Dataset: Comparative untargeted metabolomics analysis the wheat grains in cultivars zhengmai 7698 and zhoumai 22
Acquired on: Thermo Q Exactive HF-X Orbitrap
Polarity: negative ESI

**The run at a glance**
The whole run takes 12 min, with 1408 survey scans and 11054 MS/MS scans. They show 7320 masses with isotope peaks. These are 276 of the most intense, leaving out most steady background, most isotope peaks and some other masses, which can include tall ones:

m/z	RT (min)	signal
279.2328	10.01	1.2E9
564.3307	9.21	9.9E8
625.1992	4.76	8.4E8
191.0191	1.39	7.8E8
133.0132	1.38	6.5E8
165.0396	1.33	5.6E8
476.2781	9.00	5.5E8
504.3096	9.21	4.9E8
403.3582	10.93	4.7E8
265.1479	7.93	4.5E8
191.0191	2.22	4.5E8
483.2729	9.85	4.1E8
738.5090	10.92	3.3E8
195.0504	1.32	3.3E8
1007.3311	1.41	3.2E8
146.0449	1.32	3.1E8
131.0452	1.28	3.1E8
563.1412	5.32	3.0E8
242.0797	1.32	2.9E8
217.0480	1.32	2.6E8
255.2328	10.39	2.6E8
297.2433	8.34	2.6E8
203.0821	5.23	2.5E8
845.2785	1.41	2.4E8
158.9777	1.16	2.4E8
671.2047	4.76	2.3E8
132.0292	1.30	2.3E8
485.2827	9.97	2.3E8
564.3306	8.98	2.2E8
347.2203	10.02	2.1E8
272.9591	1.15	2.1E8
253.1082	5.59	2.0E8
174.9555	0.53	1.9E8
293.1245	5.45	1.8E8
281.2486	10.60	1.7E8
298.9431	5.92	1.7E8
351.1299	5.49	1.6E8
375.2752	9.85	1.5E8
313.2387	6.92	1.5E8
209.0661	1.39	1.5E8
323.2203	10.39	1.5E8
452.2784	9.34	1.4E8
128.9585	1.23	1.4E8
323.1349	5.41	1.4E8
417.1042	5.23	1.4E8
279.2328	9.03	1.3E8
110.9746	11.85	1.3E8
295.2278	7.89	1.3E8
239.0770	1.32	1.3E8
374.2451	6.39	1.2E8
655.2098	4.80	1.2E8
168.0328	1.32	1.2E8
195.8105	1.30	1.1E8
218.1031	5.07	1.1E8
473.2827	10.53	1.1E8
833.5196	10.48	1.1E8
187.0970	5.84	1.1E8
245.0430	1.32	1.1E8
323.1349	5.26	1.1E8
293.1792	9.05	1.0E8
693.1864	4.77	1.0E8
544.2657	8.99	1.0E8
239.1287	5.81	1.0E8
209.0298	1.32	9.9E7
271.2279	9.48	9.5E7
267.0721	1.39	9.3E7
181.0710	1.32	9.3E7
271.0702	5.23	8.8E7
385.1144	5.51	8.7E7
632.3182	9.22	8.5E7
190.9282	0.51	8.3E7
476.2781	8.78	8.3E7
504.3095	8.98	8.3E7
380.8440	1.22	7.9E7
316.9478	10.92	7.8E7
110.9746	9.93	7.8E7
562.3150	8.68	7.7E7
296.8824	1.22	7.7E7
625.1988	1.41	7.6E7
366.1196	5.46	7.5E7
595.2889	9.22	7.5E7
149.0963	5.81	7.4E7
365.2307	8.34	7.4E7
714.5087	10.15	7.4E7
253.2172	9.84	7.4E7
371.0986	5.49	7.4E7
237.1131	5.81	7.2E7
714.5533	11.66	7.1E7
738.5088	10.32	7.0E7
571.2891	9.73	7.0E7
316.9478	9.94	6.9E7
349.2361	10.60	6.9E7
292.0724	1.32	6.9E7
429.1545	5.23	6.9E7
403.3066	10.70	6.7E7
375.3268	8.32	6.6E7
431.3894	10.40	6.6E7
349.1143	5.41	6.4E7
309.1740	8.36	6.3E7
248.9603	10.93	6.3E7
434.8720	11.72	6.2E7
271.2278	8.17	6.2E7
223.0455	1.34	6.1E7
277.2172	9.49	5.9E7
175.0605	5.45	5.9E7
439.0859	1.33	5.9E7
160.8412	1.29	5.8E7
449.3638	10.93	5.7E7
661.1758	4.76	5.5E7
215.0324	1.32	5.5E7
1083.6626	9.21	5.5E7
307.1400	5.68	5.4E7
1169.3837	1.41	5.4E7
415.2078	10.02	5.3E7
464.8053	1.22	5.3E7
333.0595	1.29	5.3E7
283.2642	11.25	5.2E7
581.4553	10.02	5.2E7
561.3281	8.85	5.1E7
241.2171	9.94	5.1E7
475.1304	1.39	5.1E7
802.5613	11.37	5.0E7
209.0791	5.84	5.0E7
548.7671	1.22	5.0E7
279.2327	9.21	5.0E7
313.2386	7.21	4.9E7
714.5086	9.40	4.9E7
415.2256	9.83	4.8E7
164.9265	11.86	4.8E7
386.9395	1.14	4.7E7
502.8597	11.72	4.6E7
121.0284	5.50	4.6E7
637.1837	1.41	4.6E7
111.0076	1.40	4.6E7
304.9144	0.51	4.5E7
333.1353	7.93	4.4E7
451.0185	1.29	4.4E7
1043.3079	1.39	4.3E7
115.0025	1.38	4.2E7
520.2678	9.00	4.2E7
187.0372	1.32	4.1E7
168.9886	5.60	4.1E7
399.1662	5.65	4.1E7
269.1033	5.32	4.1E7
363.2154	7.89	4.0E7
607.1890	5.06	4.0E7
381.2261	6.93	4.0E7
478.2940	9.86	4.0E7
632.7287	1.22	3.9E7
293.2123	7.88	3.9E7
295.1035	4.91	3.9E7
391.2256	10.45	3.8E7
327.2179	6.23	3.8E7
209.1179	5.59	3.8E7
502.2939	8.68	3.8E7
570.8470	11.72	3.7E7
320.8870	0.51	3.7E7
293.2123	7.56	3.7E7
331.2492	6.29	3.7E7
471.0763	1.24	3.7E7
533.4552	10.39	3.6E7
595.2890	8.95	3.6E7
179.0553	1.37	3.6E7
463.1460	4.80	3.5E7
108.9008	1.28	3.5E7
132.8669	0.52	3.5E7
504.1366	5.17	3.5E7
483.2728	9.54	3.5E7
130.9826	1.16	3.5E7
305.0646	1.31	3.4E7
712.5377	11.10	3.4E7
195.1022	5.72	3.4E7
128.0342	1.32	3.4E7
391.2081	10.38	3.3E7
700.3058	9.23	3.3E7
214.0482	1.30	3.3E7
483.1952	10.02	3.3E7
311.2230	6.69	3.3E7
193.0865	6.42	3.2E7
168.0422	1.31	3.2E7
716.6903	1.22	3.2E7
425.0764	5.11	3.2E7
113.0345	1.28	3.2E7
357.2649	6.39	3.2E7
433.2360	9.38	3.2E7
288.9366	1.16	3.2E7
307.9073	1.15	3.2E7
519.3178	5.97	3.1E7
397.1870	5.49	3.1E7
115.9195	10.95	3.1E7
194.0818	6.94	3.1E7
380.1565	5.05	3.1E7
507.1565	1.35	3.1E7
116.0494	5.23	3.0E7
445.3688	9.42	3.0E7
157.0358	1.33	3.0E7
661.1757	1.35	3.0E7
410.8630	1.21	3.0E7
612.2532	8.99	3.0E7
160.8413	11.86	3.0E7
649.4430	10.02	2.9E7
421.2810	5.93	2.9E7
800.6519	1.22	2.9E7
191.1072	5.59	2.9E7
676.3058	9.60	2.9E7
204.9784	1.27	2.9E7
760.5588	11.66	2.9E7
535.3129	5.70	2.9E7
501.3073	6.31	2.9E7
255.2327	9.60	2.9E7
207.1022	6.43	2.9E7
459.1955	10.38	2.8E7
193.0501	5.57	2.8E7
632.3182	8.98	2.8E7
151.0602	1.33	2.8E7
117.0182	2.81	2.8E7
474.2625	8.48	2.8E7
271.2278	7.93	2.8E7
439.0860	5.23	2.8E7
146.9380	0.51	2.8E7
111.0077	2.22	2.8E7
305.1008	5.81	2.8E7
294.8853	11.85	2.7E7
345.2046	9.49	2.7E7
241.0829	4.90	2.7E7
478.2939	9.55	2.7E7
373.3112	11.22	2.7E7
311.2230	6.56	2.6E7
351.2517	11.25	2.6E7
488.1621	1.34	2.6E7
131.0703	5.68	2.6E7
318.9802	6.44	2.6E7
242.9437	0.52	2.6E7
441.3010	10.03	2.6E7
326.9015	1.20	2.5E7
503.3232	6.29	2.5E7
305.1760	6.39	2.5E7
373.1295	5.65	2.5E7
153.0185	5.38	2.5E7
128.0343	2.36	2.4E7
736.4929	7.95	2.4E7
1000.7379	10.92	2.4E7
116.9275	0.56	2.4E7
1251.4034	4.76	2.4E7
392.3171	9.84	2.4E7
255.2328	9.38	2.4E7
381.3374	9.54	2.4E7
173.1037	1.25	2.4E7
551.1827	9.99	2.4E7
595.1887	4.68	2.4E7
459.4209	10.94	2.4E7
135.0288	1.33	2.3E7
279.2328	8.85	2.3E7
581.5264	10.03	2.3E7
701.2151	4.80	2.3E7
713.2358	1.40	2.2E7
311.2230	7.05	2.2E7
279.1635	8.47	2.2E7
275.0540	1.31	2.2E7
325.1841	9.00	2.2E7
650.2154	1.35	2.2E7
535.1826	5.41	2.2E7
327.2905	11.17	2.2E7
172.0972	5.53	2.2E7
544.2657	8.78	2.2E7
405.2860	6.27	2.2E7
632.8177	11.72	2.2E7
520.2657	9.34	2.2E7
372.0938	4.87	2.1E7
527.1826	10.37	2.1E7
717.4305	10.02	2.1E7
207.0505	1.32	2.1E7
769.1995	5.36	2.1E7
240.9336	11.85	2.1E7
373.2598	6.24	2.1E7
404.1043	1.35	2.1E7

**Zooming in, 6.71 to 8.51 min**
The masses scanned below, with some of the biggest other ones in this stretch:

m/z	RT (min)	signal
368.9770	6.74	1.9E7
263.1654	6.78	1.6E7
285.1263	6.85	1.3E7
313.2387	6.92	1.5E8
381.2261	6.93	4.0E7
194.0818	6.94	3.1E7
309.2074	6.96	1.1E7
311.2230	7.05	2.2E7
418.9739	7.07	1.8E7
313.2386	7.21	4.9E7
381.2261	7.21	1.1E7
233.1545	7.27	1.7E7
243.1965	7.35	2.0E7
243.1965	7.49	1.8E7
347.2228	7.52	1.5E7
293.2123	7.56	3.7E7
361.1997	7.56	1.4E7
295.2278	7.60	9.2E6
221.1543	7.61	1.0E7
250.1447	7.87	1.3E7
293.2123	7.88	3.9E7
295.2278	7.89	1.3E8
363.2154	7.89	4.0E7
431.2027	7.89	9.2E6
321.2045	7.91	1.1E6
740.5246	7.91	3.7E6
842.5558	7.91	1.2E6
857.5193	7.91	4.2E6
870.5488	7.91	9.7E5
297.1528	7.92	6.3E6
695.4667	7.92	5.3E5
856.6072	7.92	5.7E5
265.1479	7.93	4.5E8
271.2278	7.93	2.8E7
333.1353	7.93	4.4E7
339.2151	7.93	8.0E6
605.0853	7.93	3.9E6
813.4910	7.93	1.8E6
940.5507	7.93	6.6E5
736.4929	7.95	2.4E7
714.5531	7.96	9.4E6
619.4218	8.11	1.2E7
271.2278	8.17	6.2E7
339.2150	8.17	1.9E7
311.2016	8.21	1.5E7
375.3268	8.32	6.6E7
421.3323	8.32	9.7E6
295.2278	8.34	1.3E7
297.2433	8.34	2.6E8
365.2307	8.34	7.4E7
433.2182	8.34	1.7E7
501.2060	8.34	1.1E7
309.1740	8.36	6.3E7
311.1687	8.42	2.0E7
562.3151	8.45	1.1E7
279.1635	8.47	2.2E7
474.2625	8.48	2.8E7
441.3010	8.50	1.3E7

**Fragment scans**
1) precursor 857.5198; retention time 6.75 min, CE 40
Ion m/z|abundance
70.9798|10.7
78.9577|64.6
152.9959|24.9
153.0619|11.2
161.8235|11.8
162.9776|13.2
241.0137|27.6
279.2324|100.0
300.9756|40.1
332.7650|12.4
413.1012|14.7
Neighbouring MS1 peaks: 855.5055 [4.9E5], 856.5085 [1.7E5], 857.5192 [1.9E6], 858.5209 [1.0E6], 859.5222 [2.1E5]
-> Ion formula probably C45H78O13P-. This scan alone may not settle the call.

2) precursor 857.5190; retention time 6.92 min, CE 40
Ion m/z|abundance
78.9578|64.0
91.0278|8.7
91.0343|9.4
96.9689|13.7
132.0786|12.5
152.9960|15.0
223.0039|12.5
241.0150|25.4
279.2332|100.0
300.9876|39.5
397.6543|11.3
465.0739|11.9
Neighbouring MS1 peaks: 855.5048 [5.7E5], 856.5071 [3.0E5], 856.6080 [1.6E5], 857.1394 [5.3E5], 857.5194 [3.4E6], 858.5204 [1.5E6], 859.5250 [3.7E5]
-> Ion formula probably C45H78O13P-. This scan alone may not settle the call.

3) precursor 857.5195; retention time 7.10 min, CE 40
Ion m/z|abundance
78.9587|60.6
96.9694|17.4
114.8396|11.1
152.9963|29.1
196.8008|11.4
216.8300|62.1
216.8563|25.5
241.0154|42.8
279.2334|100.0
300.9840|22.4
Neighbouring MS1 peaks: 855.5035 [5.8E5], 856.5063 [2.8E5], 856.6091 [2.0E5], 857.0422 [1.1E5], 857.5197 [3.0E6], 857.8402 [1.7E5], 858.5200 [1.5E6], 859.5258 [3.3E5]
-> Ion formula probably C45H78O13P-. This scan alone may not settle the call.

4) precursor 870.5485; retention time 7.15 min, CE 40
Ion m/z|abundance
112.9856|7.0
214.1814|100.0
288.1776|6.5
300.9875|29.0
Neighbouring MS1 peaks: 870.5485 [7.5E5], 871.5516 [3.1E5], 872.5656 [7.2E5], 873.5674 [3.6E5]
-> Ion formula probably C44H82NNaO12P-. Another ion of the same compound would help confirm this.

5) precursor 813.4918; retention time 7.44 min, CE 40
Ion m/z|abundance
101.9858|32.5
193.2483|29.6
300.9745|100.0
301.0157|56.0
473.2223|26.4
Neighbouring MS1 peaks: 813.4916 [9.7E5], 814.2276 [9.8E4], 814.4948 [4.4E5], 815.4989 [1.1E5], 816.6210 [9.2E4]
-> Ion formula probably C43H74O12P-. Another ion of the same compound would help confirm this.

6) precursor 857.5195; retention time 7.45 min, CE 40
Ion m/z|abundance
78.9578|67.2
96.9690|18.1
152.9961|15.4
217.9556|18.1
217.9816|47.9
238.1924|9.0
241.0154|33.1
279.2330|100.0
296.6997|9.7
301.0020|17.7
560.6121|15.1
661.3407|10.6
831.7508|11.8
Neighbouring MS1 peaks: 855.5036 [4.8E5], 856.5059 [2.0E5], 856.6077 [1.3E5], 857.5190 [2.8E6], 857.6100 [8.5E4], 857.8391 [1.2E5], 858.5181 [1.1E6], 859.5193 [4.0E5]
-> Ion formula probably C45H78O13P-. This scan alone may not settle the call.

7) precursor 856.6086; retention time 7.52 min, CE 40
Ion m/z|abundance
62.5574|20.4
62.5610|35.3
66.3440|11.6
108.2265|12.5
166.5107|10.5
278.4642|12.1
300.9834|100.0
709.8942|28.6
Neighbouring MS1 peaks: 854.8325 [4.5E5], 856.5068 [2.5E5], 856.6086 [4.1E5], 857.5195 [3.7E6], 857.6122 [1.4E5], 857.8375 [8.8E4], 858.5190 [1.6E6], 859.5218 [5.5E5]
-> Ion formula probably C47H87NO10P-. This scan alone may not settle the call. Much of the strong signal is not assigned to this ion.

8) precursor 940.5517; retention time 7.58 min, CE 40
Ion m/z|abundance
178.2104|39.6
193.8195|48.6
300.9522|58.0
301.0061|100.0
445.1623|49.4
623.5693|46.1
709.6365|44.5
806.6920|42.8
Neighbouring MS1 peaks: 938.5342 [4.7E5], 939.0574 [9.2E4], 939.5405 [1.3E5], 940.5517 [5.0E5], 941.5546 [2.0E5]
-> Ion formula probably C47H82F3NO12P-. Another ion of the same compound would help confirm this. Confidence 0.70.

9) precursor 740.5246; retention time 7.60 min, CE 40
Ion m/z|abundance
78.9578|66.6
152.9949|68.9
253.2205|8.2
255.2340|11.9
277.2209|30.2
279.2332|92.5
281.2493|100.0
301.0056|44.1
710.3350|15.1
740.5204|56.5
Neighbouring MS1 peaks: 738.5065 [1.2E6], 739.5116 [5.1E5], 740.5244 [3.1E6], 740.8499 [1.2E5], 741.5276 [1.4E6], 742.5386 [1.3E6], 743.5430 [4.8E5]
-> Ion formula probably C41H75NO8P-.

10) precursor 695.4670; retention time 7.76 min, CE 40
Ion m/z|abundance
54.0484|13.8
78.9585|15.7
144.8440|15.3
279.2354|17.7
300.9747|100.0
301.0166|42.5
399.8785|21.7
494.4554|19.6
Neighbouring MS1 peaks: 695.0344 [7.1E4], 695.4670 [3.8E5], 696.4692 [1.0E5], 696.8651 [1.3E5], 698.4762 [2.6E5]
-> Ion formula probably C39H68O8P-. This scan alone may not settle the call. Much of the strong signal is not assigned to this ion.

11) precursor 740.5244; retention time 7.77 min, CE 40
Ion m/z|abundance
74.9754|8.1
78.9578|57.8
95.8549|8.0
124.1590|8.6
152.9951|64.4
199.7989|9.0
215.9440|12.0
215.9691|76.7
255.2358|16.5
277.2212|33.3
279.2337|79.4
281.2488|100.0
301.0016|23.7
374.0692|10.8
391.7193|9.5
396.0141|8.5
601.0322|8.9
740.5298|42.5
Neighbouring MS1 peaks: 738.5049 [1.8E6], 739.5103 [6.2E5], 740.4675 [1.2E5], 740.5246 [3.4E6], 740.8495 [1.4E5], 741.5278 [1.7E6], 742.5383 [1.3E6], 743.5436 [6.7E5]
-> Ion formula probably C41H75NO8P-.

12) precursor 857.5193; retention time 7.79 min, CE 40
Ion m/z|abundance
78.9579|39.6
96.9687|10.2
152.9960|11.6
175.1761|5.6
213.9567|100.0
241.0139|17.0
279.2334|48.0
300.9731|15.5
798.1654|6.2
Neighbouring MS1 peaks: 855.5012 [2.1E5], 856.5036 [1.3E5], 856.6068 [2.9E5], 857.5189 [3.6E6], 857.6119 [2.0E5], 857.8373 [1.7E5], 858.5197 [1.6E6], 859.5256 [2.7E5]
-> Ion formula probably C45H78O13P-.

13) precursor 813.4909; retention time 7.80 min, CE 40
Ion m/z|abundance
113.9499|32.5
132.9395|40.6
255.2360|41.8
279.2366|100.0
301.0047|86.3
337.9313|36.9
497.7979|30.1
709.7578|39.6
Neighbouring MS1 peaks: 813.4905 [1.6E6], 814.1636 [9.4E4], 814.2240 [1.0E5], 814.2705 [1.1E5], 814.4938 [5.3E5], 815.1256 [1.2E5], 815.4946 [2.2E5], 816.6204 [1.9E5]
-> Ion formula probably C43H74O12P-. Another ion of the same compound would help confirm this. Much of the strong signal is not assigned to this ion.

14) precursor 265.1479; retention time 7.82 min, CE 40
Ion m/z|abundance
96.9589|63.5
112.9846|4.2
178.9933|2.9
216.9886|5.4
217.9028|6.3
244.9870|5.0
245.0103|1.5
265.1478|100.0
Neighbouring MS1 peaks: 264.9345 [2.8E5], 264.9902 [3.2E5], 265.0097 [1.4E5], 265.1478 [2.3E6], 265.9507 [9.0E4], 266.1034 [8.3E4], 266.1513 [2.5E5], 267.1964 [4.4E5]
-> Candidate ion formulas, none certain: C12H25O4S-, score 0.40.

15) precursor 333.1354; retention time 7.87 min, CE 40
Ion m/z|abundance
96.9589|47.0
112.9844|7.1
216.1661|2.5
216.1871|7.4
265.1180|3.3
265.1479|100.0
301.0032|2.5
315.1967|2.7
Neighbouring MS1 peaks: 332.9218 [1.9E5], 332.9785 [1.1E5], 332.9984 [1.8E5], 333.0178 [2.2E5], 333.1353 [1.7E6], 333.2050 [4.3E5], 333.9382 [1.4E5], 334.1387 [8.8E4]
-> The ion is C13H26NaO6S-. Another ion of the same compound would help confirm this.

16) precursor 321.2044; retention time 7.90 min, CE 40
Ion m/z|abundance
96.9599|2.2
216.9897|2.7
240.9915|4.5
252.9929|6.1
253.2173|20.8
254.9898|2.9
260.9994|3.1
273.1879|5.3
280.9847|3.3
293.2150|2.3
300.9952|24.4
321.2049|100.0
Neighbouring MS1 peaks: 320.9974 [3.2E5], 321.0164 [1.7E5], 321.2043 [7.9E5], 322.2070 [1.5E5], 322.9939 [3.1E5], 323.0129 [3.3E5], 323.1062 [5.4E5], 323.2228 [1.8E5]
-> Ion formula probably C19H29O4-.

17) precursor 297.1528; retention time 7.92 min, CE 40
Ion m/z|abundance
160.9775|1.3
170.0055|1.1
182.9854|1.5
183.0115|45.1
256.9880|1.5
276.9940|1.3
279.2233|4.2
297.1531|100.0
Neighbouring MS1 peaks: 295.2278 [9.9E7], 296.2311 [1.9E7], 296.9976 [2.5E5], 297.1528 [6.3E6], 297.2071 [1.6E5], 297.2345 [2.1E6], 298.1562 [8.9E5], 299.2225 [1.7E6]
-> Candidate ion formulas, none certain: C16H25O3S-, score 0.08. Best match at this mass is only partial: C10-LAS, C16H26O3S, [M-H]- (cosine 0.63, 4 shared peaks).

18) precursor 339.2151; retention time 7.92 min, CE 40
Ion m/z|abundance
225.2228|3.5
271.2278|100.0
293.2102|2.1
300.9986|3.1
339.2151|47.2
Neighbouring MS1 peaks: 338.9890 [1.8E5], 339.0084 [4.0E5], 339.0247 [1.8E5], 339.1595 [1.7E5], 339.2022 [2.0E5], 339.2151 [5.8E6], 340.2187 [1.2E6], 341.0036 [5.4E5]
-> The ion is C17H32NaO5-. Another ion of the same compound would help confirm this.

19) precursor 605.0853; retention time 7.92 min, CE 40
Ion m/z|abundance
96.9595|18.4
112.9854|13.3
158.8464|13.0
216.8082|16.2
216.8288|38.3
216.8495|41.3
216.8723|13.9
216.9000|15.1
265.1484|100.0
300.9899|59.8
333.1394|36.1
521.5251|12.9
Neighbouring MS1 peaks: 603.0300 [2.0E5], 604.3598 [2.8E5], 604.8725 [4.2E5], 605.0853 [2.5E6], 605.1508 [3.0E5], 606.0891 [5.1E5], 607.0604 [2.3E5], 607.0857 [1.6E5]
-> Likely inorganic or metal-containing ion. Confidence 0.65.

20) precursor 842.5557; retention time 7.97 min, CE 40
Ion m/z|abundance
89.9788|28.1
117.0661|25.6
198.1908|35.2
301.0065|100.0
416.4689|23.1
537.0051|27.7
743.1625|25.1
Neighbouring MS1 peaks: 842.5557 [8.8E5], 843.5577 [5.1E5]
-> Ion formula probably C45H81NO11P-. Much of the strong signal is not assigned to this ion.

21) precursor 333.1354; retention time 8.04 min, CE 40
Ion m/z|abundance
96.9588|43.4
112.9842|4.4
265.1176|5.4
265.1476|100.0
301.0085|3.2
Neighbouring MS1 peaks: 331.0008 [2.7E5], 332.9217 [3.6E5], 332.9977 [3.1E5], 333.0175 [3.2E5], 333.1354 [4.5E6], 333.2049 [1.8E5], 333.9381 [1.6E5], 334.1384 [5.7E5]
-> The ion is C13H26NaO6S-. Another ion of the same compound would help confirm this.

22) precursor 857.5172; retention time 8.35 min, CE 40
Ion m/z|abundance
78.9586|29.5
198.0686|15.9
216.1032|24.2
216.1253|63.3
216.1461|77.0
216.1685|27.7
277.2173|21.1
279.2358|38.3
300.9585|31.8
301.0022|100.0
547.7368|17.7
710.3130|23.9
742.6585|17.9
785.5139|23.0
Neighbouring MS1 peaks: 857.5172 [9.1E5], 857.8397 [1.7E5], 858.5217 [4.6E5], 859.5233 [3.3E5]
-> Ion formula probably C45H78O13P-. This scan alone may not settle the call. Much of the strong signal is not assigned to this ion.

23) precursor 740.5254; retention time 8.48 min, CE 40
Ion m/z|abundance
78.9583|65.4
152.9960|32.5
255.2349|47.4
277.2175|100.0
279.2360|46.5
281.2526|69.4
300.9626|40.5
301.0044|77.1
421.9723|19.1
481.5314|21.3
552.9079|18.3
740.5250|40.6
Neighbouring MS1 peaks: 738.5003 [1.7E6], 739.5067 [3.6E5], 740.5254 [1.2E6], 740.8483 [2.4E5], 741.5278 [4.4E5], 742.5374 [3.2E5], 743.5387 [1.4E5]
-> Ion formula probably C41H75NO8P-.

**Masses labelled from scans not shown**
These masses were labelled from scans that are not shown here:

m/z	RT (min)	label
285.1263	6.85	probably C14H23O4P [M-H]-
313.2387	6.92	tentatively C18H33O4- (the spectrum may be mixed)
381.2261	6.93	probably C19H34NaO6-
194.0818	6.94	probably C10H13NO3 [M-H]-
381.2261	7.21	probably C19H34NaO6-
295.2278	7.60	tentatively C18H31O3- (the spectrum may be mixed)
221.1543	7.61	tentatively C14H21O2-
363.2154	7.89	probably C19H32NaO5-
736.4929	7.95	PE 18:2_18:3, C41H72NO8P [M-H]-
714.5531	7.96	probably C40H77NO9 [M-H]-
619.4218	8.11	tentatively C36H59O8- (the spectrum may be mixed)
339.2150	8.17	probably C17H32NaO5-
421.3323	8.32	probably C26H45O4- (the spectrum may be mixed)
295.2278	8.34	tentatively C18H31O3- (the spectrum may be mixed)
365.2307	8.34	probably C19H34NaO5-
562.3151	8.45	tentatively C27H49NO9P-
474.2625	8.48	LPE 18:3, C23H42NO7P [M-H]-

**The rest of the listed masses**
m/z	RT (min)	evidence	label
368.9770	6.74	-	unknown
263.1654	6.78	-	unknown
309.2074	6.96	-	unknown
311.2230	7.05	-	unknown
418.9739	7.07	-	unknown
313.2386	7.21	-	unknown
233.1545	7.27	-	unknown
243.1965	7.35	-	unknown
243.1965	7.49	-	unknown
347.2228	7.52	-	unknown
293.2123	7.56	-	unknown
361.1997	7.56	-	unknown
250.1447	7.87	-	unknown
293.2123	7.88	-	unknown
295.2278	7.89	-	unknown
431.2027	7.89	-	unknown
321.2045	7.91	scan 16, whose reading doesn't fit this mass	unknown
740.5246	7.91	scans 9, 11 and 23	tentatively C41H75NO8P-
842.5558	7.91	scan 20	tentatively C45H81NO11P- (the spectrum may be mixed)
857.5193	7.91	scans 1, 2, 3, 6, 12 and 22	tentatively C45H78O13P-
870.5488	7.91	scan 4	tentatively C44H82NNaO12P-
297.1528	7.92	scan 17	unknown
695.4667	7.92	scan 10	tentatively C39H68O8P- (the spectrum may be mixed)
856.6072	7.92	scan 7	tentatively C47H87NO10P- (the spectrum may be mixed)
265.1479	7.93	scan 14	unknown
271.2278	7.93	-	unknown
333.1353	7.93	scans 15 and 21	probably C13H26NaO6S-
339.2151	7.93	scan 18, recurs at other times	probably C17H32NaO5- (perhaps background, or a peak's tail)
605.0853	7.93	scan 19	probably an inorganic or metal-containing ion
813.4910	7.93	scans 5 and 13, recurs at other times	tentatively C43H74O12P- (perhaps background, or a peak's tail)
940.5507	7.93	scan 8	tentatively C47H82F3NO12P-
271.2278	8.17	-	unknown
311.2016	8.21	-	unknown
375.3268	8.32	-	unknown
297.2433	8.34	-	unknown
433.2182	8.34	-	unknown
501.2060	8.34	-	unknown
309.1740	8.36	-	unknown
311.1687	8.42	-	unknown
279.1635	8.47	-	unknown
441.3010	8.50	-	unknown